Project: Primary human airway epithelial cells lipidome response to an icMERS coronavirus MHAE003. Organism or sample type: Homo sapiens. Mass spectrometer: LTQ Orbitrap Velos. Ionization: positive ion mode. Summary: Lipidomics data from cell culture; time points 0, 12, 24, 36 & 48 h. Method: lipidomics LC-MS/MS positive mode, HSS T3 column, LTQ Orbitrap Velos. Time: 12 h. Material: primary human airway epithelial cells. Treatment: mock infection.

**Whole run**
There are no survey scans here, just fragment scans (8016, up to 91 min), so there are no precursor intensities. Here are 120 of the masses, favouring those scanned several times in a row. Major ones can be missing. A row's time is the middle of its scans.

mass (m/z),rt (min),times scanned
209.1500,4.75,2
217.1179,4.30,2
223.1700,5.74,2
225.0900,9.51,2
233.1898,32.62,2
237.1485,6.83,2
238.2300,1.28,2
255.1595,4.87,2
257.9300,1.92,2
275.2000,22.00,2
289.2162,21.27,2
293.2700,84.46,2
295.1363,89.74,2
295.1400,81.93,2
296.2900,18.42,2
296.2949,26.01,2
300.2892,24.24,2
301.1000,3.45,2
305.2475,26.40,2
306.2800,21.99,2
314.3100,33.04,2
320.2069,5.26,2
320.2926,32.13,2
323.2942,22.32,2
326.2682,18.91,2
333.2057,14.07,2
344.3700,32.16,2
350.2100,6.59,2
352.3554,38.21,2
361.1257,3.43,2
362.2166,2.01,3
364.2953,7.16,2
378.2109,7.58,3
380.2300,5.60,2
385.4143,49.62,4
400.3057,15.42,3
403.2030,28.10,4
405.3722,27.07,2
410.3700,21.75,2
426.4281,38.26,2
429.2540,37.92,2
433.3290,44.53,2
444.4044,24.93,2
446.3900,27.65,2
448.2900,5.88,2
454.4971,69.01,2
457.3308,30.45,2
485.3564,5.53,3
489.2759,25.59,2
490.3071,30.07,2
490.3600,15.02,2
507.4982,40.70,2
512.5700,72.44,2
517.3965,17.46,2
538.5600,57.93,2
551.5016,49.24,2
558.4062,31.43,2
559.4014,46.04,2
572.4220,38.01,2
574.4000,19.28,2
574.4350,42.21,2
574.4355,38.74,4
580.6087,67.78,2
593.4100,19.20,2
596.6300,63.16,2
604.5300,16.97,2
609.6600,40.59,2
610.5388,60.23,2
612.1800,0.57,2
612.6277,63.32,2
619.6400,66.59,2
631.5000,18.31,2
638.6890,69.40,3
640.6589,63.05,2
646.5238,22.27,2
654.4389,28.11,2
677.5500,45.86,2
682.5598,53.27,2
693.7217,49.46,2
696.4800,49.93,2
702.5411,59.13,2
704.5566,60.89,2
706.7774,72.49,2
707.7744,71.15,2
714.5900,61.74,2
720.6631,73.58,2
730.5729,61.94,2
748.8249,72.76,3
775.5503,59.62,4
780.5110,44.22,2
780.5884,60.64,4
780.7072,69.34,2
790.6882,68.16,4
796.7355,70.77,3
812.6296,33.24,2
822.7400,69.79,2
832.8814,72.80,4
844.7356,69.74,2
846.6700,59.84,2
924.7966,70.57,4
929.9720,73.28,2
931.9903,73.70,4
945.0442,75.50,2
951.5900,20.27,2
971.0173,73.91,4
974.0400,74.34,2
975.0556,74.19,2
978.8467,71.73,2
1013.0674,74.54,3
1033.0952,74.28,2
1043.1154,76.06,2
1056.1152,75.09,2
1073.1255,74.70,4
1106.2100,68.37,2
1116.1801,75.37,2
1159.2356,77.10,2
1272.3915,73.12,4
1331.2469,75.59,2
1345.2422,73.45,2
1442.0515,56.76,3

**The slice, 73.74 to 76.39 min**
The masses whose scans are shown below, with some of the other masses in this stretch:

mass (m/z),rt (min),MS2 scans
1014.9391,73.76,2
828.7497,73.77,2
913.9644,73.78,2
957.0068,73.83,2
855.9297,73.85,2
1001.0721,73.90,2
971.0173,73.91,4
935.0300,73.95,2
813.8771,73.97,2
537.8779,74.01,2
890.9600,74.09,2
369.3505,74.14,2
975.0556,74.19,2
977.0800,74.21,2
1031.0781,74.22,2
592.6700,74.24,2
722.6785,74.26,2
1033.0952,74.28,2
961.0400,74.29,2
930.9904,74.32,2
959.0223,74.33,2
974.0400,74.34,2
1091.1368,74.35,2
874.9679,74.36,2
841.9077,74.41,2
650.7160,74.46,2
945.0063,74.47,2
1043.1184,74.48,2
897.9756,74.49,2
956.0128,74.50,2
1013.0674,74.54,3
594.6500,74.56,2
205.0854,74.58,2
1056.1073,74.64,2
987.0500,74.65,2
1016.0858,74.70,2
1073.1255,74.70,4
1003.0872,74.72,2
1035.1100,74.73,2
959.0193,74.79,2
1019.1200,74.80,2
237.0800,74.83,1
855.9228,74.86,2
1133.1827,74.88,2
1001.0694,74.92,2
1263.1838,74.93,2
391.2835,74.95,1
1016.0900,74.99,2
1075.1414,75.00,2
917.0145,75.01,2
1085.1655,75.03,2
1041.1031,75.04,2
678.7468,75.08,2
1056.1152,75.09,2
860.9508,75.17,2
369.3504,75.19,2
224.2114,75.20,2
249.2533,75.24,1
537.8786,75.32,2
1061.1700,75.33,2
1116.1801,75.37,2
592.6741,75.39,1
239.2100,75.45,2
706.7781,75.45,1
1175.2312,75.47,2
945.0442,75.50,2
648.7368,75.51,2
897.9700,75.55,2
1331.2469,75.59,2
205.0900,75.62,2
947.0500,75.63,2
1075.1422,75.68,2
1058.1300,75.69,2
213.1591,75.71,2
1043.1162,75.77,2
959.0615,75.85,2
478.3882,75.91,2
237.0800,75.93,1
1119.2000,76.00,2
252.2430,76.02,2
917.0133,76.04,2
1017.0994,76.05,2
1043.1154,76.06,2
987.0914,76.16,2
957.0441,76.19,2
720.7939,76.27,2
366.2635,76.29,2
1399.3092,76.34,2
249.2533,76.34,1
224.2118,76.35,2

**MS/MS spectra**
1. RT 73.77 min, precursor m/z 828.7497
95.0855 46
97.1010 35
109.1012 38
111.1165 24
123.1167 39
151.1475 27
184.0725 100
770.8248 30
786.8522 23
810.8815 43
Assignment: By mass alone: 151.1475 C11H19+, 123.1167 C9H15+, 111.1165 C8H15+, 109.1012 C8H13+, 97.1010 C7H13+, 95.0855 C7H11+. No confident formula. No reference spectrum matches.

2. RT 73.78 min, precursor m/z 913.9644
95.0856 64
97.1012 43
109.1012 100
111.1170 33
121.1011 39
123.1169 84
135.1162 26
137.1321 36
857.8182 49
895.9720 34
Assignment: By mass alone: 137.1321 C10H17+, 135.1162 C10H15+, 123.1169 C9H15+, 121.1011 C9H13+, 111.1170 C8H15+, 109.1012 C8H13+, 97.1012 C7H13+, 95.0856 C7H11+. No confident formula. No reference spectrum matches.

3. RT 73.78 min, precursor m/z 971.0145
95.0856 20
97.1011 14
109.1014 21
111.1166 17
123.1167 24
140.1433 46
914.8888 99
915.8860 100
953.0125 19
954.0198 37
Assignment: By mass alone: 140.1433 C9H18N+, 123.1167 C9H15+, 111.1166 C8H15+, 109.1014 C8H13+, 97.1011 C7H13+, 95.0856 C7H11+. No confident formula. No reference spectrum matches.

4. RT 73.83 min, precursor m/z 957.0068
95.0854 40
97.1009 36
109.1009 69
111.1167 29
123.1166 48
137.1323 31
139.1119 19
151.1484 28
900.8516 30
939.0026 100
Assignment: Losses from the precursor: H2O to 939.0026. By mass alone: 151.1484 C11H19+, 137.1323 C10H17+, 123.1166 C9H15+, 111.1167 C8H15+, 109.1009 C8H13+, 97.1009 C7H13+, 95.0854 C7H11+. No confident formula. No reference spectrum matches.

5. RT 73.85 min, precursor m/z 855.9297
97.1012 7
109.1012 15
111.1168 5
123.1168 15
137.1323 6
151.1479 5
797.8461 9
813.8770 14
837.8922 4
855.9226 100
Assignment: By mass alone: 151.1479 C11H19+, 137.1323 C10H17+, 123.1168 C9H15+, 111.1168 C8H15+, 109.1012 C8H13+, 97.1012 C7H13+. No confident formula. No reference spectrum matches.

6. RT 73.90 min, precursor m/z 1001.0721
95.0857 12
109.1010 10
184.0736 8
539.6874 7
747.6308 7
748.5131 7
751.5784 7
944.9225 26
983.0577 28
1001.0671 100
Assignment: By mass alone: 109.1010 C8H13+, 95.0857 C7H11+. No confident formula. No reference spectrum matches.

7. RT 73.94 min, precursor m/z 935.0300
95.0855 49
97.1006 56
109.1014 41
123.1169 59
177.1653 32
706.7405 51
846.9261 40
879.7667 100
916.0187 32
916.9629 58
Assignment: By mass alone: 123.1169 C9H15+, 109.1014 C8H13+, 97.1006 C7H13+, 95.0855 C7H11+. No confident formula. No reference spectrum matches.

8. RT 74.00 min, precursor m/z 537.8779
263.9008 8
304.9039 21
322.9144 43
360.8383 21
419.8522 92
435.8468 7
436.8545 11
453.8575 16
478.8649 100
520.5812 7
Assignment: Likely inorganic or metal-containing ion.

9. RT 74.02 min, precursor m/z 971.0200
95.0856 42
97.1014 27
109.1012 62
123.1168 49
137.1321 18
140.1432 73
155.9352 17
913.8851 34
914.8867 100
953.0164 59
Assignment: Losses from the precursor: H2O to 953.0164. By mass alone: 140.1432 C9H18N+, 137.1321 C10H17+, 123.1168 C9H15+, 109.1012 C8H13+, 97.1014 C7H13+, 95.0856 C7H11+. No confident formula. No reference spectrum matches.

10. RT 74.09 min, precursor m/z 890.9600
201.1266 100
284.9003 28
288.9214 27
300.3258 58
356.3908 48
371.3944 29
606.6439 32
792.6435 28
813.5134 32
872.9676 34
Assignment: Ion formula probably C60H124NO2+.

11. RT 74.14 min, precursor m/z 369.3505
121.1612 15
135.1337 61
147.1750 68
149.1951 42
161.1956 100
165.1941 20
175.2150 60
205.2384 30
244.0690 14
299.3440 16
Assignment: Composition C27H45+; not identified further. This scan alone may not settle the call. Much of the strong signal is not assigned to this ion.

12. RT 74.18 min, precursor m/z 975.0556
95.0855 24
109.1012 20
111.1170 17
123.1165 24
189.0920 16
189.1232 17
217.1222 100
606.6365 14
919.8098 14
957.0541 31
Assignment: By mass alone: 123.1165 C9H15+, 111.1170 C8H15+, 109.1012 C8H13+, 95.0855 C7H11+. No confident formula. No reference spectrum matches.

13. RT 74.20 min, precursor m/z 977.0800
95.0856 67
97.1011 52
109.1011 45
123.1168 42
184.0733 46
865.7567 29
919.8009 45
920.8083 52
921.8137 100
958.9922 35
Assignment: By mass alone: 123.1168 C9H15+, 109.1011 C8H13+, 97.1011 C7H13+, 95.0856 C7H11+. No confident formula. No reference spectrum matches.

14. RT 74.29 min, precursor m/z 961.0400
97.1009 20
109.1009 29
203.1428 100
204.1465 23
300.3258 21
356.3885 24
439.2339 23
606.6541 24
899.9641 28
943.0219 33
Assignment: By mass alone: 109.1009 C8H13+, 97.1009 C7H13+. No confident formula. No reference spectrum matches.

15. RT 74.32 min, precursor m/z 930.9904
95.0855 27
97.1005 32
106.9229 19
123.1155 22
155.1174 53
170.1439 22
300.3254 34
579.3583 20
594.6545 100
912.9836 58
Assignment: Losses from the precursor: H2O to 912.9836. By mass alone: 97.1005 C7H13+, 95.0855 C7H11+. No confident formula. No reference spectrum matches.

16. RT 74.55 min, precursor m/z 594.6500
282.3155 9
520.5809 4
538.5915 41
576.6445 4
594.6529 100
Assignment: Ion formula probably C40H84NO+. Likely class: Organonitrogen compounds.
Fragment ions: 282.3155 C19H40N+; 520.5809 C36H74N+ loss of C4H10O; 538.5915 C36H76NO+ loss of C4H8; 576.6445 C40H82N+ loss of H2O; 594.6529 C40H84NO+ (precursor)
Ranked candidates for C40H83NO [M+H]+: CCCCCCCCCCCCCCCCCC[N+]([O-])(CCCCCCCCCCCCCCCCCC)C(C)(C)C (in silico) (0.05); N-butyl-N-octadecyloctadecan-1-amine oxide, CCCCCCCCCCCCCCCCCC[N+]([O-])(CCCC)CCCCCCCCCCCCCCCCCC (0.05); other (0.90)

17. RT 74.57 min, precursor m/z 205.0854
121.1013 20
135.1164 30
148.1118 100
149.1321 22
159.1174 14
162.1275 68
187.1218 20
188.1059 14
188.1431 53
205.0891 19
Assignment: Ion formula probably C12H13O3+. This scan alone may not settle the call.

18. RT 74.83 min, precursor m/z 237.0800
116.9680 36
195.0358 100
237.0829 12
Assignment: Likely inorganic or metal-containing ion.

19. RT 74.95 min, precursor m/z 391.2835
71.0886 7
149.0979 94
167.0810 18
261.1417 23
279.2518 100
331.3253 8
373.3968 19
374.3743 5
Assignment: Ion formula probably C24H39O4+. This scan alone may not settle the call. Much of the strong signal is not assigned to this ion.

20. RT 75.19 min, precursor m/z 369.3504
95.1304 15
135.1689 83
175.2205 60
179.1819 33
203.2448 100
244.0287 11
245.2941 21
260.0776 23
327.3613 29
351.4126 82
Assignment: Composition C27H45+; not identified further. This scan alone may not settle the call. Much of the strong signal is not assigned to this ion.

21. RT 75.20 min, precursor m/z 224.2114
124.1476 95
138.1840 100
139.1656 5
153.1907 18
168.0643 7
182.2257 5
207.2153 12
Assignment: Composition C13H26N3+; not identified further. This scan alone may not settle the call. Much of the strong signal is not assigned to this ion.

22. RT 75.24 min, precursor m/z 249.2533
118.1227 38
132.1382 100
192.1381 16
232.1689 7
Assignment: By mass alone: 132.1382 C7H18NO+, 118.1227 C6H16NO+. No confident formula. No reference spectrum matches.

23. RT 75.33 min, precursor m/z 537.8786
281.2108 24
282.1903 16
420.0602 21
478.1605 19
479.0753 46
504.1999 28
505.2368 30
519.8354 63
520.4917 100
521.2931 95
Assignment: Likely inorganic or metal-containing ion. This scan alone may not settle the call.

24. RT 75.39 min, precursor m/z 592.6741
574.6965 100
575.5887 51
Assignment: Ion formula probably C41H86N+. This scan alone may not settle the call.

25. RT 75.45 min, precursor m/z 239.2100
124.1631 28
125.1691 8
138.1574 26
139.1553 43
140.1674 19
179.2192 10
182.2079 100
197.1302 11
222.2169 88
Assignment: Composition C14H27N2O+; not identified further. This scan alone may not settle the call. Much of the strong signal is not assigned to this ion.

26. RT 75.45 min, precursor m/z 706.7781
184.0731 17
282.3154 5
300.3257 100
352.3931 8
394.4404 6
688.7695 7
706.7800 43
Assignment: Formula candidates: C48H100NO+, score 0.87. Under C48H100NO+: fragments: 688.7695 C48H98N+, 394.4404 C27H56N+, 352.3931 C24H50N+, 300.3257 C19H42NO+, 282.3154 C19H40N+. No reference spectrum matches.

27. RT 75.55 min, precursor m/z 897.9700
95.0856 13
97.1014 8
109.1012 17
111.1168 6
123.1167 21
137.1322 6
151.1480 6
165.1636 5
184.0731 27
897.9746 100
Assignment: By mass alone: 165.1636 C12H21+, 151.1480 C11H19+, 137.1322 C10H17+, 123.1167 C9H15+, 111.1168 C8H15+, 109.1012 C8H13+, 97.1014 C7H13+, 95.0856 C7H11+. No confident formula. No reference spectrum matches.

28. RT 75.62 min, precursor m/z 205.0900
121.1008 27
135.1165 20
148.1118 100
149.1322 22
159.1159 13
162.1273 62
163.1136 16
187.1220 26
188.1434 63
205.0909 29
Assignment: No confident formula. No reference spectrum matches.

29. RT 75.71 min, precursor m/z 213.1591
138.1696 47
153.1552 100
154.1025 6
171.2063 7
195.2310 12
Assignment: Composition C11H21N2O2+; not identified further. This scan alone may not settle the call. Much of the strong signal is not assigned to this ion.

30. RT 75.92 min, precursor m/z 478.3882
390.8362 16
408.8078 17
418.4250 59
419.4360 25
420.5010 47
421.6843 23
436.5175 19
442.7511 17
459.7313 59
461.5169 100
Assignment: Ion formula probably C29H52NO4+.

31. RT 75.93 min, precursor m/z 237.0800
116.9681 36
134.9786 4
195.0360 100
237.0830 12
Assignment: Likely inorganic or metal-containing ion.

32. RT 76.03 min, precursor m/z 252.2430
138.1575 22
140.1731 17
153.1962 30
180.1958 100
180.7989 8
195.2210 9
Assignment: Composition C15H30N3+; not identified further. This scan alone may not settle the call. Much of the strong signal is not assigned to this ion.

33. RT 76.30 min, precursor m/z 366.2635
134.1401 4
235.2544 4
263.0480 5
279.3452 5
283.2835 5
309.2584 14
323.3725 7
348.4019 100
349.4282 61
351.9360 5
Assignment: Ion formula probably C21H36NO4+. This scan alone may not settle the call. Much of the strong signal is not assigned to this ion.

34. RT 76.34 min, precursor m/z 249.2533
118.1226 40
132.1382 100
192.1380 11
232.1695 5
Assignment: By mass alone: 132.1382 C7H18NO+, 118.1226 C6H16NO+. No confident formula. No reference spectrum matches.

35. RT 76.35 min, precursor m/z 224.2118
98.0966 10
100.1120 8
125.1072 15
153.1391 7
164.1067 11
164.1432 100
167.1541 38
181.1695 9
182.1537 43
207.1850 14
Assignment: C13H26N3+; most likely C13H25N3 as [M+H]+. No structure assigned.
Fragment ions: 98.0966 C6H12N+; 100.1120 C6H14N+; 125.1072 C7H13N2+ loss of C6H13N; 153.1391 C9H17N2+ loss of C4H9N; 164.1432 C11H18N+ loss of C2H8N2; 167.1541 C10H19N2+ loss of C3H7N; 181.1695 C11H21N2+ loss of C2H5N; 207.1850 C13H23N2+ loss of NH3
Ranked candidates for C13H25N3 [M+H]+: CC(C)C1N2CC3(C)CN1CC(C)(C2)C3N (0.11); other (0.89)

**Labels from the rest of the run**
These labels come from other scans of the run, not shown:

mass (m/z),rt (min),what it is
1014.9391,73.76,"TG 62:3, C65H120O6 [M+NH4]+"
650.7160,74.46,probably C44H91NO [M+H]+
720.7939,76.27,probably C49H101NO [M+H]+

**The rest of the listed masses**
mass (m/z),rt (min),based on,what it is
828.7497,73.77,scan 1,unknown
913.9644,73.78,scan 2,unknown
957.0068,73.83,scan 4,unknown
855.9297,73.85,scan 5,unknown
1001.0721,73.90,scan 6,unknown
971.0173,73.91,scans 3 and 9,unknown
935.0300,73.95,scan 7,unknown
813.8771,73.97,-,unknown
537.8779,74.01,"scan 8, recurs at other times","probably an inorganic or metal-containing ion (perhaps background, or a peak's tail)"
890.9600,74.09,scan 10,tentatively C60H124NO2+
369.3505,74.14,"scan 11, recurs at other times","probably C27H45+ (the spectrum may be mixed) (perhaps background, or a peak's tail)"
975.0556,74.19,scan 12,unknown
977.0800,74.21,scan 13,unknown
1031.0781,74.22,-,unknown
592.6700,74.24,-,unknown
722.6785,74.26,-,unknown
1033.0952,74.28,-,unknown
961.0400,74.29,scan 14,unknown
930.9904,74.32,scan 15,unknown
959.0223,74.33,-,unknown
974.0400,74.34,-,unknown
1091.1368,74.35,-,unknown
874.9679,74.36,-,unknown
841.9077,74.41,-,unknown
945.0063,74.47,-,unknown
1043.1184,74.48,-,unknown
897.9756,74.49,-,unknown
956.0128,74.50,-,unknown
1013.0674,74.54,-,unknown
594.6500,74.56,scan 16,tentatively C40H84NO+
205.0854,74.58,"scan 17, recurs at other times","tentatively C12H13O3+ (perhaps background, or a peak's tail)"
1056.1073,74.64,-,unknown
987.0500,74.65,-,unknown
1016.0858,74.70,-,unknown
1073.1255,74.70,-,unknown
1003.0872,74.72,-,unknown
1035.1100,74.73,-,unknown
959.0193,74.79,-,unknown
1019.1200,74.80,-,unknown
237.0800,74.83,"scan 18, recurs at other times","probably an inorganic or metal-containing ion (perhaps background, or a peak's tail)"
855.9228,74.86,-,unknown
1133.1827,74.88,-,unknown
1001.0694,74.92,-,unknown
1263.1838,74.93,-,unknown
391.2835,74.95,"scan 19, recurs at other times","tentatively C24H39O4+ (the spectrum may be mixed) (perhaps background, or a peak's tail)"
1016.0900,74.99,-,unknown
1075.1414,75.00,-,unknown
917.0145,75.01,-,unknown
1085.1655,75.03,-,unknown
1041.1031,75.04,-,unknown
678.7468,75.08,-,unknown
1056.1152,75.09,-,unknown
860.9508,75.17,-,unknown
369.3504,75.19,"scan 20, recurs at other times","probably C27H45+ (the spectrum may be mixed) (perhaps background, or a peak's tail)"
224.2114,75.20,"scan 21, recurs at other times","probably C13H26N3+ (the spectrum may be mixed) (perhaps background, or a peak's tail)"
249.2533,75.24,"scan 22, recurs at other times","unknown (perhaps background, or a peak's tail)"
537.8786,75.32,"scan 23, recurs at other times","probably an inorganic or metal-containing ion (perhaps background, or a peak's tail)"
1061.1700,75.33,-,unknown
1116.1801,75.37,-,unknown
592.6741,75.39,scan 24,tentatively C41H86N+
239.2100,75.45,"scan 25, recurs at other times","probably C14H27N2O+ (the spectrum may be mixed) (perhaps background, or a peak's tail)"
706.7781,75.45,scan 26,unknown
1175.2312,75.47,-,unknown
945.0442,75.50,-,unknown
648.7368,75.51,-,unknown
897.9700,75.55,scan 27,unknown
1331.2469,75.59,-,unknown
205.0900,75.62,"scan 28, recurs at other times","unknown (perhaps background, or a peak's tail)"
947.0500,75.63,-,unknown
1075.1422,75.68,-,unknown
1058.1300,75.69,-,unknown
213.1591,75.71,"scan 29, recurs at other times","probably C11H21N2O2+ (the spectrum may be mixed) (perhaps background, or a peak's tail)"
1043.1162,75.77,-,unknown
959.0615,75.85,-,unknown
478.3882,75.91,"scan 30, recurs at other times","tentatively C29H52NO4+ (perhaps background, or a peak's tail)"
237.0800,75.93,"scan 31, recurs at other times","probably an inorganic or metal-containing ion (perhaps background, or a peak's tail)"
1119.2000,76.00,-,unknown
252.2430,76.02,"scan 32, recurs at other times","probably C15H30N3+ (the spectrum may be mixed) (perhaps background, or a peak's tail)"
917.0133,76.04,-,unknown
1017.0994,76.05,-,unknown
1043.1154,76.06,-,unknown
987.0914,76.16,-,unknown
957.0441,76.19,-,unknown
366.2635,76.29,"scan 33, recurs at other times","tentatively C21H36NO4+ (the spectrum may be mixed) (perhaps background, or a peak's tail)"
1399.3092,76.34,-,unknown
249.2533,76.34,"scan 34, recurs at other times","unknown (perhaps background, or a peak's tail)"
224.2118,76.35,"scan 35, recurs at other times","probably C13H25N3 [M+H]+ (perhaps background, or a peak's tail)"